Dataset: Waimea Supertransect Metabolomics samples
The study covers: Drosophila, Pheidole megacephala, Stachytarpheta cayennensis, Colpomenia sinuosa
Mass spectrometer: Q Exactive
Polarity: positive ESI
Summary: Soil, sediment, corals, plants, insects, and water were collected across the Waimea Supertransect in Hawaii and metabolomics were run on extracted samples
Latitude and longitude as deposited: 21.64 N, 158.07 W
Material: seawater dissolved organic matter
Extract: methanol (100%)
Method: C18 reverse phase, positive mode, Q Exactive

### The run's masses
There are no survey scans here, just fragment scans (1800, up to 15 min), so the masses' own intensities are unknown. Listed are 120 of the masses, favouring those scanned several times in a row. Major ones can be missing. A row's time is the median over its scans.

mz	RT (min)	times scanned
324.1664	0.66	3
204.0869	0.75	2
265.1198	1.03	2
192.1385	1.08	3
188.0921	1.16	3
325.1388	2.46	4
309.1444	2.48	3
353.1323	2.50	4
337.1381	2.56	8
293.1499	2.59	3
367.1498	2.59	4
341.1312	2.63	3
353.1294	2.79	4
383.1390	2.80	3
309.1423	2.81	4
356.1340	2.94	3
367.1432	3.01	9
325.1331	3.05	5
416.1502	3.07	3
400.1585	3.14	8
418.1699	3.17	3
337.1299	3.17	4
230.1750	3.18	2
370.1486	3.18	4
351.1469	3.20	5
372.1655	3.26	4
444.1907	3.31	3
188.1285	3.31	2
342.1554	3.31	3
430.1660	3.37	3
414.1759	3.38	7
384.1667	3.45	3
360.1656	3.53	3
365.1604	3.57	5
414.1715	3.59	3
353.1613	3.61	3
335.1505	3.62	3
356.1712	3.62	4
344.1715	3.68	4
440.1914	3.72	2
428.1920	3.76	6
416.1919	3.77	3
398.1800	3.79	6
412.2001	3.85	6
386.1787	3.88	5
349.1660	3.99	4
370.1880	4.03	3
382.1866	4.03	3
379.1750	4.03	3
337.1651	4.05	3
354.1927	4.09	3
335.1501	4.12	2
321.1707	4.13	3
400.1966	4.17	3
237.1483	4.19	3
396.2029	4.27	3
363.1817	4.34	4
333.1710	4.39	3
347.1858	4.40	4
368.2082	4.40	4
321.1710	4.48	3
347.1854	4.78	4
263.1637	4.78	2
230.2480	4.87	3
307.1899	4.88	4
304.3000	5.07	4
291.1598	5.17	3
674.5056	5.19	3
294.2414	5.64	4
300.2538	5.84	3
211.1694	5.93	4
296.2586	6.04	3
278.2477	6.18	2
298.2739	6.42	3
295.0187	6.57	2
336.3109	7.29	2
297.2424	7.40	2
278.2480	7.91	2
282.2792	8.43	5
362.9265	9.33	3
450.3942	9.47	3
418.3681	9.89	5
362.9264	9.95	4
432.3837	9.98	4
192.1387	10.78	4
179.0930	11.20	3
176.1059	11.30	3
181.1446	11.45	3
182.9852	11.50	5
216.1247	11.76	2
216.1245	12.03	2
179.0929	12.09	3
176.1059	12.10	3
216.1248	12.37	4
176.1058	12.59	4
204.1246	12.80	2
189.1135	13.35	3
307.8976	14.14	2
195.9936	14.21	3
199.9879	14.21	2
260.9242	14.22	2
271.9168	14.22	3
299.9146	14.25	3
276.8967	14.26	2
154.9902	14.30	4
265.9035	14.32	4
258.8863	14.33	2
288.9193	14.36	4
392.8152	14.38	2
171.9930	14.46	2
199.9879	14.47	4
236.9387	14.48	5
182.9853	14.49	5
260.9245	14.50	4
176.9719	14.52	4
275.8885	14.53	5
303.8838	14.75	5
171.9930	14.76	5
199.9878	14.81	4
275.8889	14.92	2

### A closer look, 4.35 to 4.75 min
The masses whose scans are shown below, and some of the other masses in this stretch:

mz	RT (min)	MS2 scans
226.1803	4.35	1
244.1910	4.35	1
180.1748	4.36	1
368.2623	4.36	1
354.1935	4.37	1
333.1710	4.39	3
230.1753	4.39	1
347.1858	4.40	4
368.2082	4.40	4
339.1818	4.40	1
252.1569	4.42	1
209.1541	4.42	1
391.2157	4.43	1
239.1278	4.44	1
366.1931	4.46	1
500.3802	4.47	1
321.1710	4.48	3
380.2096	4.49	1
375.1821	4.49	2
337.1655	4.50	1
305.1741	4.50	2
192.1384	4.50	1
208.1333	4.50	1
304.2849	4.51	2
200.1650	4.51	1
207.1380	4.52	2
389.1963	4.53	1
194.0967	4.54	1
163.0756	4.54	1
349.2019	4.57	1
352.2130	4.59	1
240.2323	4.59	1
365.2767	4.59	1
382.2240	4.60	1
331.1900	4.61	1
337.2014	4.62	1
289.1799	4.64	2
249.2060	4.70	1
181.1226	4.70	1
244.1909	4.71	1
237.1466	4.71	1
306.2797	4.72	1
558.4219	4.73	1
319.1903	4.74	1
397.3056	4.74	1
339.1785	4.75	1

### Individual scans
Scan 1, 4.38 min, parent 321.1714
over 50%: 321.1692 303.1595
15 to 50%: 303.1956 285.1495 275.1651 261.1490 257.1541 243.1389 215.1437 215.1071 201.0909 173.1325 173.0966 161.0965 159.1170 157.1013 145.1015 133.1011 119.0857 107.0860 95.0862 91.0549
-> C18H25O5+; most likely C18H24O5 as [M+H]+. No structure assigned. (p = 0.87).
Fragment ions: 91.0549 C7H7+; 95.0862 C7H11+; 107.0860 C8H11+; 119.0857 C9H11+; 133.1011 C10H13+ (C8H12O5 lost); 145.1015 C11H13+ (C7H12O5 lost); 157.1013 C12H13+ (C6H12O5 lost); 159.1170 C12H15+ (C6H10O5 lost); 161.0965 C11H13O+ (C7H12O4 lost); 173.0966 C12H13O+ (C6H12O4 lost); 173.1325 C13H17+ (C5H8O5 lost); 201.0909 C13H13O2+ (C5H12O3 lost); 215.1071 C14H15O2+ (C4H10O3 lost); 215.1437 C15H19O+ (C3H6O4 lost); 243.1389 C16H19O2+ (C2H6O3 lost); 257.1541 C17H21O2+ (CH2O2 + H2O lost); 261.1490 C16H21O3+ (C2H4O2 lost); 275.1651 C17H23O3+ (CH2O2 lost); 285.1495 C18H21O3+ (2 H2O lost); 303.1595 C18H23O4+ (H2O lost); 321.1692 C18H25O5+ (precursor)

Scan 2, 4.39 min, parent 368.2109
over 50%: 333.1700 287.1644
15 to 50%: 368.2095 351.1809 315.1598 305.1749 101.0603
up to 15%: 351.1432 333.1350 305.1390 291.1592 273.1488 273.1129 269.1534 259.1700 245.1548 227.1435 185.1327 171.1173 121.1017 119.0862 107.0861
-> Low-mass fragments fit 171.1173 C13H15+, 121.1017 C9H13+, 119.0862 C9H11+, 107.0861 C8H11+. No confident formula. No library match.

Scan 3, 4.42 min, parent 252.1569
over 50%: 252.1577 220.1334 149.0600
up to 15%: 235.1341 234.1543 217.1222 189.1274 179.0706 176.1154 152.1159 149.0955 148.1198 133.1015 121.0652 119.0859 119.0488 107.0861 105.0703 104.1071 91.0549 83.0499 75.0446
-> Composition C12H23NNaO3+; not identified further. This ion alone may not settle the call. Some main peaks are unassigned, so the spectrum may be mixed.

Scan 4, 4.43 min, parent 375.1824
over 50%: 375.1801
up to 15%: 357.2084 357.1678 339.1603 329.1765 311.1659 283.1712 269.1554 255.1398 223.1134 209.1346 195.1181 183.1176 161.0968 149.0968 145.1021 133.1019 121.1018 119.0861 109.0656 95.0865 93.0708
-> Composition C21H27O6+; not identified further. A better scan would help confirm this. (p = 0.96).
Fragment ions: 93.0708 C7H9+; 95.0865 C7H11+; 109.0656 C7H9O+; 119.0861 C9H11+; 121.1018 C9H13+; 133.1019 C10H13+; 145.1021 C11H13+; 149.0968 C10H13O+; 161.0968 C11H13O+; 183.1176 C14H15+ (C7H12O6 lost); 195.1181 C15H15+ (C6H12O6 lost); 209.1346 C16H17+ (C5H10O6 lost); 223.1134 C16H15O+ (C5H12O5 lost); 255.1398 C17H19O2+ (C4H8O4 lost); 269.1554 C18H21O2+ (C3H6O4 lost); 283.1712 C19H23O2+ (C2H4O4 lost); 311.1659 C20H23O3+ (CH2O2 + H2O lost); 329.1765 C20H25O4+ (CH2O2 lost); 339.1603 C21H23O4+ (2 H2O lost); 375.1801 C21H27O6+ (precursor)

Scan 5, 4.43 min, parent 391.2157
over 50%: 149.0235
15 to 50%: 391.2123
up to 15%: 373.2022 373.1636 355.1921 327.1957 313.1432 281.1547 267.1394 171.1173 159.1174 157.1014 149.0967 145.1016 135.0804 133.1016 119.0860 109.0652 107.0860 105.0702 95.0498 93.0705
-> Low-mass fragments fit 171.1173 C13H15+, 159.1174 C12H15+, 157.1014 C12H13+, 145.1016 C11H13+, 133.1016 C10H13+, 119.0860 C9H11+, 107.0860 C8H11+, 105.0702 C8H9+, 95.0498 C6H7O+, 93.0705 C7H9+. No confident formula. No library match.

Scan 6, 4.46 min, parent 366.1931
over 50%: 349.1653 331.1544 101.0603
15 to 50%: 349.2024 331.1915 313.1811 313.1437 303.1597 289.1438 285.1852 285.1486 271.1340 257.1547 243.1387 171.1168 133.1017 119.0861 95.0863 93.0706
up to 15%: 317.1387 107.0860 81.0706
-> C19H28NO6+; most likely C19H24O6 as [M+NH4]+. No structure assigned. (p = 0.90).
Fragment ions: 81.0706 C6H9+; 93.0706 C7H9+; 95.0863 C7H11+; 101.0603 C5H9O2+; 107.0860 C8H11+; 119.0861 C9H11+; 133.1017 C10H13+; 171.1168 C13H15+ (C6H13NO6 lost); 243.1387 C16H19O2+ (C3H9NO4 lost); 257.1547 C17H21O2+ (C2H7NO4 lost); 271.1340 C17H19O3+; 285.1486 C18H21O3+; 289.1438 C17H21O4+ (C2H7NO2 lost); 303.1597 C18H23O4+ (CH5NO2 lost); 313.1437 C19H21O4+ (2 H2O + NH3 lost); 317.1387 C18H21O5+; 331.1544 C19H23O5+ (H2O + NH3 lost); 349.1653 C19H25O6+ (NH3 lost)

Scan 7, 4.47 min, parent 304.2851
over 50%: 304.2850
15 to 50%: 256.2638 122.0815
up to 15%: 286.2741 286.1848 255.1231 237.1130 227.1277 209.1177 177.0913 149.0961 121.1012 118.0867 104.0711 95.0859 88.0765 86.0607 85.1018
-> [M+H]+ of C17H37NO3; a weak lead is N,N-bis(2-hydroxyethyl)tridecan-1-amine oxide, CCCCCCCCCCCCC[N+]([O-])(CCO)CCO or something close to it. (p = 0.62).
Fragment ions: 85.1018 C6H13+; 86.0607 C4H8NO+; 88.0765 C4H10NO+; 118.0867 C5H12NO2+ (C12H26O lost); 122.0815 C4H12NO3+ (C13H26 lost); 256.2638 C16H34NO+ (CH4O2 lost); 304.2850 C17H38NO3+ (precursor)

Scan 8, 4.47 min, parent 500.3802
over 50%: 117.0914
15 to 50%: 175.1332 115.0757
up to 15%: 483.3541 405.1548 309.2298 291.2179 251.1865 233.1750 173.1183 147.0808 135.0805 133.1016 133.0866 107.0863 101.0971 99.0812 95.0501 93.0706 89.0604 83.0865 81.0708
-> [M+NH4]+ of C24H50O9; best candidate, uncertain: PPG (8), CC(O)COC(C)COC(C)COC(C)COC(C)COC(C)COC(C)COC(C)CO. (p = 0.63). Likely class: Organooxygen compounds.
Fragment ions: 89.0604 C4H9O2+; 115.0757 C6H11O2+; 117.0914 C6H13O2+; 175.1332 C9H19O3+; 233.1750 C12H25O4+; 309.2298 C15H33O6+ (C9H21NO3 lost); 483.3541 C24H51O9+ (NH3 lost)
Ranked candidates for C24H50O9 [M+NH4]+: 0.63 PPG (8), CC(O)COC(C)COC(C)COC(C)COC(C)COC(C)COC(C)COC(C)CO; 0.05 OCCCOCCCOCCCOCCCOCCCOCCCOCCCOCCCO; 0.04 CC(O)COC(C)COC(C)COC(C)COCC(C)OCC(C)OCC(C)OCC(C)O; 0.28 something else

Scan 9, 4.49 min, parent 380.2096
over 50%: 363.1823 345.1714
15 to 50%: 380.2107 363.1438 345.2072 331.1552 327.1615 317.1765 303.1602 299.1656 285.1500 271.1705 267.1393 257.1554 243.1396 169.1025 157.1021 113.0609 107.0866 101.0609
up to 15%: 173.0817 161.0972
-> C20H30NO6+; most likely C20H26O6 as [M+NH4]+. No structure assigned. (p = 0.95).
Fragment ions: 101.0609 C5H9O2+; 107.0866 C8H11+; 113.0609 C6H9O2+; 157.1021 C12H13+; 161.0972 C11H13O+; 169.1025 C13H13+; 173.0817 C8H13O4+; 243.1396 C16H19O2+ (C4H11NO4 lost); 257.1554 C17H21O2+ (C3H9NO4 lost); 267.1393 C18H19O2+; 271.1705 C18H23O2+ (C2H7NO4 lost); 285.1500 C18H21O3+; 299.1656 C19H23O3+; 303.1602 C18H23O4+ (C2H7NO2 lost); 317.1765 C19H25O4+ (CH5NO2 lost); 327.1615 C20H23O4+ (2 H2O + NH3 lost); 331.1552 C19H23O5+; 345.1714 C20H25O5+ (H2O + NH3 lost); 363.1823 C20H27O6+ (NH3 lost); 380.2107 C20H30NO6+ (precursor)

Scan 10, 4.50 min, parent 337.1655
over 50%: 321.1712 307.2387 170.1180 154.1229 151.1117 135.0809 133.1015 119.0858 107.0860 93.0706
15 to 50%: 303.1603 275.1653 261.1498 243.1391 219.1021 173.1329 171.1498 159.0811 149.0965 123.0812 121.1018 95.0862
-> Best ion formula, uncertain: C18H25O6+. (p = 0.59).
Fragment ions: 93.0706 C7H9+; 95.0862 C7H11+; 107.0860 C8H11+; 119.0858 C9H11+; 121.1018 C9H13+; 123.0812 C8H11O+; 133.1015 C10H13+; 135.0809 C9H11O+; 149.0965 C10H13O+ (C8H12O5 lost); 151.1117 C10H15O+ (C8H10O5 lost); 159.0811 C11H11O+ (C7H14O5 lost); 173.1329 C13H17+ (C5H8O6 lost); 219.1021 C13H15O3+ (C5H10O3 lost); 243.1391 C16H19O2+ (C2H6O4 lost); 261.1498 C16H21O3+ (C2H4O3 lost); 275.1653 C17H23O3+ (CH2O3 lost)

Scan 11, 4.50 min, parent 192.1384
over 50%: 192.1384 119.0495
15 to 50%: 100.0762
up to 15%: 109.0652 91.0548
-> [M+H]+ of C12H17NO: DEET, CCN(CC)C(=O)c1cccc(C)c1. (p = 0.94). Likely class: Benzene and substituted derivatives.
Fragment ions: 91.0548 C7H7+ from *c1cccc(C)c1; 100.0762 C5H10NO+ from *C(=O)N(CC)CC; 119.0495 C8H7O+ from *C(=O)c1cccc(C)c1; 192.1384 C12H18NO+ (precursor)
Ranked candidates for C12H17NO [M+H]+: 0.94 DEET, CCN(CC)C(=O)c1cccc(C)c1; 0.06 something else

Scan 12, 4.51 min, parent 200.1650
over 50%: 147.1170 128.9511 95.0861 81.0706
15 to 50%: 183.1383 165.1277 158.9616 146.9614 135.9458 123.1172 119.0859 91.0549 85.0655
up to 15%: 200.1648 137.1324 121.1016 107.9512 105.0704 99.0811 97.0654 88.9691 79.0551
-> Composition C11H22NO2+; not identified further. (p = 0.96).
Fragment ions: 79.0551 C6H7+; 81.0706 C6H9+ (C5H13NO2 lost); 85.0655 C5H9O+ (C6H13NO lost); 91.0549 C7H7+; 95.0861 C7H11+ (C4H11NO2 lost); 97.0654 C6H9O+ (C5H13NO lost); 99.0811 C6H11O+ (C5H11NO lost); 105.0704 C8H9+; 119.0859 C9H11+; 121.1016 C9H13+; 123.1172 C9H15+ (C2H7NO2 lost); 137.1324 C10H17+ (CH5NO2 lost); 147.1170 C11H15+ (2 H2O + NH3 lost); 165.1277 C11H17O+ (H2O + NH3 lost); 183.1383 C11H19O2+ (NH3 lost); 200.1648 C11H22NO2+ (precursor)

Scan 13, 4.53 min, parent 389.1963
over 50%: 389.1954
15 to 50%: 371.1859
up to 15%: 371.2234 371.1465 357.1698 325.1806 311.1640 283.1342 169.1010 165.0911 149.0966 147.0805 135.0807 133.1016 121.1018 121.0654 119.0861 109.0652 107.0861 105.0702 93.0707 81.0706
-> C22H29O6+; most likely C22H28O6 as [M+H]+. No structure assigned. (p = 0.85).
Fragment ions: 81.0706 C6H9+; 93.0707 C7H9+; 105.0702 C8H9+; 107.0861 C8H11+; 109.0652 C7H9O+; 119.0861 C9H11+; 121.0654 C8H9O+; 121.1018 C9H13+; 133.1016 C10H13+; 135.0807 C9H11O+; 147.0805 C10H11O+; 149.0966 C10H13O+; 165.0911 C10H13O2+; 169.1010 C13H13+; 283.1342 C18H19O3+ (C4H10O3 lost); 311.1640 C20H23O3+ (C2H6O3 lost); 325.1806 C21H25O3+ (CH2O2 + H2O lost); 357.1698 C21H25O5+ (CH4O lost); 371.1859 C22H27O5+ (H2O lost); 389.1954 C22H29O6+ (precursor)
Ranked candidates: 0.17 Quassin, COC1=CC(C)C2CC3OC(=O)CC4C(C)=C(OC)C(=O)C(C2(C)C1=O)C34C as [M+H]+; 0.11 COC1=CC(C)C2CC3OC(=O)C=C4C(C)C5OCOC5C(C43C)C2(C)C1=O as [M+H]+; 0.04 COC1=CC(C)C2CC3OC(=O)CC4C(C)(O)C5OCOC5C(C2(C)C1=O)C34C as [M+H-H2O]+; 0.68 something else

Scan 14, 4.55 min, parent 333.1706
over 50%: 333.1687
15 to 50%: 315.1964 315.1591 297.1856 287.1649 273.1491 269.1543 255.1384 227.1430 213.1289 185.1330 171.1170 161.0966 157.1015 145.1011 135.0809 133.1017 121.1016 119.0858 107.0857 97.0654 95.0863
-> Composition C19H25O5+; not identified further. (p = 1.00).
Fragment ions: 95.0863 C7H11+; 97.0654 C6H9O+; 107.0857 C8H11+; 119.0858 C9H11+; 121.1016 C9H13+; 133.1017 C10H13+; 135.0809 C9H11O+ (C10H14O4 lost); 145.1011 C11H13+ (C8H12O5 lost); 157.1015 C12H13+ (C7H12O5 lost); 161.0966 C11H13O+ (C8H12O4 lost); 171.1170 C13H15+ (C6H10O5 lost); 185.1330 C14H17+ (C5H8O5 lost); 213.1289 C15H17O+ (C4H8O4 lost); 227.1430 C16H19O+ (C3H6O4 lost); 255.1384 C17H19O2+ (C2H6O3 lost); 269.1543 C18H21O2+ (CH2O2 + H2O lost); 273.1491 C17H21O3+ (C2H4O2 lost); 287.1649 C18H23O3+ (CH2O2 lost); 315.1591 C19H23O4+ (H2O lost); 333.1687 C19H25O5+ (precursor)

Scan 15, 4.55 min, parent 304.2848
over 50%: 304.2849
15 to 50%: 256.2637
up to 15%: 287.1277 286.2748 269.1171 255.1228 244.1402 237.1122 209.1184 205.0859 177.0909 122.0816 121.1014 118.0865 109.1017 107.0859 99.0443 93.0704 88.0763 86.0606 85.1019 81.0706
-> [M+H]+ of C17H37NO3; a weak lead is N,N-bis(2-hydroxyethyl)tridecan-1-amine oxide, CCCCCCCCCCCCC[N+]([O-])(CCO)CCO or something close to it. (p = 0.65).
Fragment ions: 86.0606 C4H8NO+; 88.0763 C4H10NO+; 118.0865 C5H12NO2+ (C12H26O lost); 122.0816 C4H12NO3+ (C13H26 lost); 256.2637 C16H34NO+ (CH4O2 lost); 286.2748 C17H36NO2+ (H2O lost); 304.2849 C17H38NO3+ (precursor)

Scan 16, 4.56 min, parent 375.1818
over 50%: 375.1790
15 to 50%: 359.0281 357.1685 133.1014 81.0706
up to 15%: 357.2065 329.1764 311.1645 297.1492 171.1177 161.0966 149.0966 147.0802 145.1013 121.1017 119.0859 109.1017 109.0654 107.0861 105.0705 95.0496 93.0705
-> Best ion formula, uncertain: C21H27O6+. (p = 0.61).
Fragment ions: 81.0706 C6H9+; 93.0705 C7H9+; 95.0496 C6H7O+; 105.0705 C8H9+; 107.0861 C8H11+; 109.0654 C7H9O+; 109.1017 C8H13+; 119.0859 C9H11+; 121.1017 C9H13+; 133.1014 C10H13+; 145.1013 C11H13+; 147.0802 C10H11O+; 149.0966 C10H13O+; 161.0966 C11H13O+; 171.1177 C13H15+; 297.1492 C19H21O3+ (C2H6O3 lost); 311.1645 C20H23O3+ (CH2O2 + H2O lost); 329.1764 C20H25O4+ (CH2O2 lost); 375.1790 C21H27O6+ (precursor)

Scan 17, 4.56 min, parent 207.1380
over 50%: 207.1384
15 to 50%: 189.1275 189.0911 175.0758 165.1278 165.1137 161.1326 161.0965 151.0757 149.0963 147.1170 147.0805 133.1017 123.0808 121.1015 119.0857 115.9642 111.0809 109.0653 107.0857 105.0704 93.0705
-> Composition C13H19O2+; not identified further. (p = 1.00).
Fragment ions: 93.0705 C7H9+ (C6H10O2 lost); 105.0704 C8H9+ (C5H10O2 lost); 107.0857 C8H11+ (C5H8O2 lost); 109.0653 C7H9O+ (C6H10O lost); 111.0809 C7H11O+ (C6H8O lost); 119.0857 C9H11+ (C4H8O2 lost); 121.1015 C9H13+ (C4H6O2 lost); 123.0808 C8H11O+ (C5H8O lost); 133.1017 C10H13+ (C3H6O2 lost); 147.0805 C10H11O+ (C3H8O lost); 147.1170 C11H15+ (C2H4O2 lost); 149.0963 C10H13O+ (C3H6O lost); 151.0757 C9H11O2+ (C4H8 lost); 161.0965 C11H13O+ (C2H6O lost); 161.1326 C12H17+ (CH2O2 lost); 165.1278 C11H17O+ (C2H2O lost); 189.1275 C13H17O+ (H2O lost); 207.1384 C13H19O2+ (precursor)

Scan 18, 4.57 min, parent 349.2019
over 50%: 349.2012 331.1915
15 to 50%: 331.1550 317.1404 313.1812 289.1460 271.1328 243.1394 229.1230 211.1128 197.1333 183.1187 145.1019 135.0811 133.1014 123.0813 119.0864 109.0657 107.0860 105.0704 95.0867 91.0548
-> C20H29O5+; most likely C20H28O5 as [M+H]+. No structure assigned. (p = 0.84).
Fragment ions: 91.0548 C7H7+; 95.0867 C7H11+; 105.0704 C8H9+; 107.0860 C8H11+; 109.0657 C7H9O+; 119.0864 C9H11+; 123.0813 C8H11O+; 133.1014 C10H13+; 135.0811 C9H11O+; 145.1019 C11H13+; 183.1187 C14H15+ (C6H14O5 lost); 197.1333 C15H17+ (C5H12O5 lost); 229.1230 C15H17O2+ (C5H12O3 lost); 243.1394 C16H19O2+ (C4H10O3 lost); 271.1328 C17H19O3+; 289.1460 C17H21O4+ (C3H8O lost); 313.1812 C20H25O3+ (2 H2O lost); 331.1915 C20H27O4+ (H2O lost); 349.2012 C20H29O5+ (precursor)

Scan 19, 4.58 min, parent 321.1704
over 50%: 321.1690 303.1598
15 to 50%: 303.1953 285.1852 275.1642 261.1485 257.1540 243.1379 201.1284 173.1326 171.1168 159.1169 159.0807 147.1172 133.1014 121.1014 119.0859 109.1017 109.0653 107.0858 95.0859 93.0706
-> C18H25O5+; most likely C18H24O5 as [M+H]+. No structure assigned. (p = 0.88).
Fragment ions: 93.0706 C7H9+; 95.0859 C7H11+; 107.0858 C8H11+; 109.0653 C7H9O+; 109.1017 C8H13+; 119.0859 C9H11+; 121.1014 C9H13+; 133.1014 C10H13+ (C8H12O5 lost); 147.1172 C11H15+ (C7H10O5 lost); 159.0807 C11H11O+ (C7H14O4 lost); 159.1169 C12H15+ (C6H10O5 lost); 171.1168 C13H15+ (C5H10O5 lost); 173.1326 C13H17+ (C5H8O5 lost); 201.1284 C14H17O+ (C4H8O4 lost); 243.1379 C16H19O2+ (C2H6O3 lost); 257.1540 C17H21O2+ (CH2O2 + H2O lost); 261.1485 C16H21O3+ (C2H4O2 lost); 275.1642 C17H23O3+ (CH2O2 lost); 303.1598 C18H23O4+ (H2O lost); 321.1690 C18H25O5+ (precursor)

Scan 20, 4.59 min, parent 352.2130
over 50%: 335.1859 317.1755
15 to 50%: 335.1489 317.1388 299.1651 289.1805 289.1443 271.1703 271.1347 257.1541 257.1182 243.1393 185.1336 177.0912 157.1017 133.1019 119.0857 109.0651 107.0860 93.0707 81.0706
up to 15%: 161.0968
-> C19H30NO5+; most likely C19H26O5 as [M+NH4]+. No structure assigned. (p = 0.95).
Fragment ions: 81.0706 C6H9+; 93.0707 C7H9+; 107.0860 C8H11+; 109.0651 C7H9O+; 119.0857 C9H11+; 133.1019 C10H13+; 157.1017 C12H13+ (C7H17NO5 lost); 161.0968 C11H13O+ (C8H17NO4 lost); 177.0912 C11H13O2+ (C8H17NO3 lost); 185.1336 C14H17+ (C5H13NO5 lost); 243.1393 C16H19O2+; 257.1182 C16H17O3+; 257.1541 C17H21O2+; 271.1347 C17H19O3+; 271.1703 C18H23O2+; 289.1443 C17H21O4+; 289.1805 C18H25O3+ (CH5NO2 lost); 299.1651 C19H23O3+ (2 H2O + NH3 lost); 317.1755 C19H25O4+ (H2O + NH3 lost); 335.1859 C19H27O5+ (NH3 lost)

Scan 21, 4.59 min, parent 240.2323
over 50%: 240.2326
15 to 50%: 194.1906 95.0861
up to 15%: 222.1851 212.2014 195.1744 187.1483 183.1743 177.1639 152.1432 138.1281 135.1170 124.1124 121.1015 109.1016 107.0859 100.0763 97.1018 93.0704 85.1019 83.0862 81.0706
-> C15H30NO+; most likely C15H29NO as [M+H]+. No structure assigned. (p = 0.84).
Fragment ions: 81.0706 C6H9+ (C9H21NO lost); 83.0862 C6H11+ (C9H19NO lost); 85.1019 C6H13+ (C9H17NO lost); 93.0704 C7H9+; 95.0861 C7H11+ (C8H19NO lost); 97.1018 C7H13+ (C8H17NO lost); 100.0763 C5H10NO+ (C10H20 lost); 107.0859 C8H11+; 109.1016 C8H13+ (C7H17NO lost); 121.1015 C9H13+; 124.1124 C8H14N+ (C7H16O lost); 138.1281 C9H16N+ (C6H14O lost); 152.1432 C10H18N+ (C5H12O lost); 177.1639 C13H21+; 183.1743 C12H23O+ (C3H7N lost); 194.1906 C13H24N+ (C2H6O lost); 195.1744 C13H23O+ (C2H7N lost); 212.2014 C13H26NO+ (C2H4 lost); 240.2326 C15H30NO+ (precursor)

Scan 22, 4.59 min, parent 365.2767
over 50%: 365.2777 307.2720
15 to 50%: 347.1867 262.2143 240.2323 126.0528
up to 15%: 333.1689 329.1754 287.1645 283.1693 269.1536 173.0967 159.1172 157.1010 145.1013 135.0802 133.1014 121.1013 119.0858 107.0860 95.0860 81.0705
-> Low-mass fragments fit 159.1172 C12H15+, 157.1010 C12H13+, 145.1013 C11H13+, 133.1014 C10H13+, 121.1013 C9H13+, 119.0858 C9H11+, 107.0860 C8H11+, 95.0860 C7H11+, 81.0705 C6H9+. No confident formula. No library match.

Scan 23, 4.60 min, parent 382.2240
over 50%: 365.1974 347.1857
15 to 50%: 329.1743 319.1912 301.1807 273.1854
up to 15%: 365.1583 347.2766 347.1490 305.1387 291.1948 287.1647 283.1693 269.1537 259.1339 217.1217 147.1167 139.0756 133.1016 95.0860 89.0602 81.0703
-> C20H32NO6+; most likely C20H28O6 as [M+NH4]+. No structure assigned. (p = 0.97).
Fragment ions: 81.0703 C6H9+; 89.0602 C4H9O2+; 95.0860 C7H11+; 133.1016 C10H13+; 139.0756 C8H11O2+; 147.1167 C11H15+; 269.1537 C18H21O2+; 273.1854 C18H25O2+ (C2H7NO4 lost); 283.1693 C19H23O2+; 287.1647 C18H23O3+; 291.1948 C18H27O3+ (C2H5NO3 lost); 301.1807 C19H25O3+; 305.1387 C17H21O5+; 319.1912 C19H27O4+ (CH5NO2 lost); 329.1743 C20H25O4+ (2 H2O + NH3 lost); 347.1857 C20H27O5+ (H2O + NH3 lost); 365.1974 C20H29O6+ (NH3 lost)

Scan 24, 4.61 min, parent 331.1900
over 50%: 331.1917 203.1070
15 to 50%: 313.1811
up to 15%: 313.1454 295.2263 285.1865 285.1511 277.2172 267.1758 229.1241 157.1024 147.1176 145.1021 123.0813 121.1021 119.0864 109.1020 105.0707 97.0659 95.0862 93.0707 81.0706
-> Comes out with scan 18, and the two masses fit one molecule, C20H28O5, as [M+H]+ there and [M+H-H2O]+ here. The ion is then C20H27O4+.
Fragment ions: 81.0706 C6H9+; 93.0707 C7H9+; 95.0862 C7H11+; 97.0659 C6H9O+; 105.0707 C8H9+; 109.1020 C8H13+; 119.0864 C9H11+; 121.1021 C9H13+; 123.0813 C8H11O+; 145.1021 C11H13+ (C9H14O4 lost); 147.1176 C11H15+ (C9H12O4 lost); 157.1024 C12H13+ (C8H14O4 lost); 203.1070 C13H15O2+ (C7H12O2 lost); 229.1241 C15H17O2+ (C5H10O2 lost); 267.1758 C19H23O+ (CH2O2 + H2O lost); 285.1511 C18H21O3+ (C2H6O lost); 285.1865 C19H25O2+ (CH2O2 lost); 313.1811 C20H25O3+ (H2O lost); 331.1917 C20H27O4+ (precursor)

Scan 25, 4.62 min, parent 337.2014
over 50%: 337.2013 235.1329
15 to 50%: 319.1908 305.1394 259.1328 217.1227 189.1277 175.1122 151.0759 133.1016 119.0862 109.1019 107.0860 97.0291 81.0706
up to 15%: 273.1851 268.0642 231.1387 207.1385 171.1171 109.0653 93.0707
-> Composition C19H29O5+; not identified further. (p = 1.00).
Fragment ions: 81.0706 C6H9+; 93.0707 C7H9+; 97.0291 C5H5O2+; 107.0860 C8H11+; 109.0653 C7H9O+; 109.1019 C8H13+; 119.0862 C9H11+; 133.1016 C10H13+; 151.0759 C9H11O2+ (C10H18O3 lost); 171.1171 C13H15+ (C6H14O5 lost); 175.1122 C12H15O+ (C7H14O4 lost); 189.1277 C13H17O+ (C6H12O4 lost); 207.1385 C13H19O2+ (C6H10O3 lost); 217.1227 C14H17O2+ (C5H12O3 lost); 231.1387 C15H19O2+ (C4H10O3 lost); 235.1329 C14H19O3+ (C5H10O2 lost); 259.1328 C16H19O3+; 273.1851 C18H25O2+ (CH2O2 + H2O lost); 319.1908 C19H27O4+ (H2O lost); 337.2013 C19H29O5+ (precursor)

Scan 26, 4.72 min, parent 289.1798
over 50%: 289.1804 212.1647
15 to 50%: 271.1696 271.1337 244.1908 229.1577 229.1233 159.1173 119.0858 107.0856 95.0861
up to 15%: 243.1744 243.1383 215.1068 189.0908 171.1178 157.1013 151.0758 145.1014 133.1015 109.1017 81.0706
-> Composition C18H25O3+; not identified further. (p = 0.99).
Fragment ions: 81.0706 C6H9+; 95.0861 C7H11+ (C11H14O3 lost); 107.0856 C8H11+ (C10H14O3 lost); 109.1017 C8H13+ (C10H12O3 lost); 119.0858 C9H11+ (C9H14O3 lost); 133.1015 C10H13+ (C8H12O3 lost); 145.1014 C11H13+ (C7H12O3 lost); 151.0758 C9H11O2+ (C9H14O lost); 157.1013 C12H13+ (C6H12O3 lost); 159.1173 C12H15+ (C6H10O3 lost); 171.1178 C13H15+ (C5H10O3 lost); 189.0908 C12H13O2+ (C6H12O lost); 215.1068 C14H15O2+ (C4H10O lost); 229.1233 C15H17O2+ (C3H8O lost); 243.1383 C16H19O2+ (C2H6O lost); 243.1744 C17H23O+ (CH2O2 lost); 271.1696 C18H23O2+ (H2O lost); 289.1804 C18H25O3+ (precursor)

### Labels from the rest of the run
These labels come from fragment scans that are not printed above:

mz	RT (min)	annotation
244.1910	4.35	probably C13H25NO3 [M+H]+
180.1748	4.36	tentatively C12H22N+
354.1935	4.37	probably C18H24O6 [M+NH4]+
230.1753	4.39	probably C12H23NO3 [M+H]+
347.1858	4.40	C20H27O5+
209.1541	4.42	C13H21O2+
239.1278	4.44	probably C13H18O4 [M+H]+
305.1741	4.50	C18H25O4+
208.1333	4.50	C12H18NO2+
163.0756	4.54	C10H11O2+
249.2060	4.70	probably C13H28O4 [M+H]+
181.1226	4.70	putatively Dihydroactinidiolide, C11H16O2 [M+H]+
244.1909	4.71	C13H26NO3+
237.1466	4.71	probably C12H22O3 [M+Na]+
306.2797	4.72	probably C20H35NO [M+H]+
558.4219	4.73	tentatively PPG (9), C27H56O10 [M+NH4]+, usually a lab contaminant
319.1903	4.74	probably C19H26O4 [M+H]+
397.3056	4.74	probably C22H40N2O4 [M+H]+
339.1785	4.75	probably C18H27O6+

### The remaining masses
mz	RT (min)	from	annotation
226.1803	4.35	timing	probably [M+H-H2O]+ of the molecule that gives 244.1910 (C13H25NO3)
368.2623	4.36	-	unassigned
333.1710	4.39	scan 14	C19H25O5+
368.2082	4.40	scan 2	unassigned
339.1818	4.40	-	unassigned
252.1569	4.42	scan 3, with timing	probably [M+Na]+ of the molecule that gives 230.1753 (C12H23NO3)
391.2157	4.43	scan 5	unassigned
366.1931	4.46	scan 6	probably C19H24O6 [M+NH4]+
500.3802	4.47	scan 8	tentatively PPG (8), C24H50O9 [M+NH4]+, usually a lab contaminant
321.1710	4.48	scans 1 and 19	probably C18H24O5 [M+H]+
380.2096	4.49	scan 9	probably C20H26O6 [M+NH4]+
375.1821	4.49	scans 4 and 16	probably C21H27O6+
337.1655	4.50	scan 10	tentatively C18H25O6+
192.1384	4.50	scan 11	DEET, C12H17NO [M+H]+
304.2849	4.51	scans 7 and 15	tentatively N,N-bis(2-hydroxyethyl)tridecan-1-amine oxide or an isomer, C17H37NO3 [M+H]+, usually a lab contaminant
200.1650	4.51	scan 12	C11H22NO2+
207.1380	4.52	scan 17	C13H19O2+
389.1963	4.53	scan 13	probably C22H28O6 [M+H]+
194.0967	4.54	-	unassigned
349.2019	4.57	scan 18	probably C20H28O5 [M+H]+
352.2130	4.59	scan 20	probably C19H26O5 [M+NH4]+
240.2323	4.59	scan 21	probably C15H29NO [M+H]+
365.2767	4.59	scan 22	unassigned
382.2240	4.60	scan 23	probably C20H28O6 [M+NH4]+
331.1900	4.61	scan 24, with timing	probably [M+H-H2O]+ of the molecule that gives 349.2019 (C20H28O5)
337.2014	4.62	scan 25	C19H29O5+
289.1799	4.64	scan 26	C18H25O3+

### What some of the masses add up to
- At 4.35 min, 2 masses probably come from one molecule, C13H25NO3: 244.1910 [M+H]+ and 226.1803 [M+H-H2O]+.
- At 4.39 min, 2 masses probably come from one molecule, C12H23NO3: 230.1753 [M+H]+ and 252.1569 [M+Na]+.
- At 4.57 min, 2 masses probably come from one molecule, C20H28O5: 349.2019 [M+H]+ and 331.1900 [M+H-H2O]+.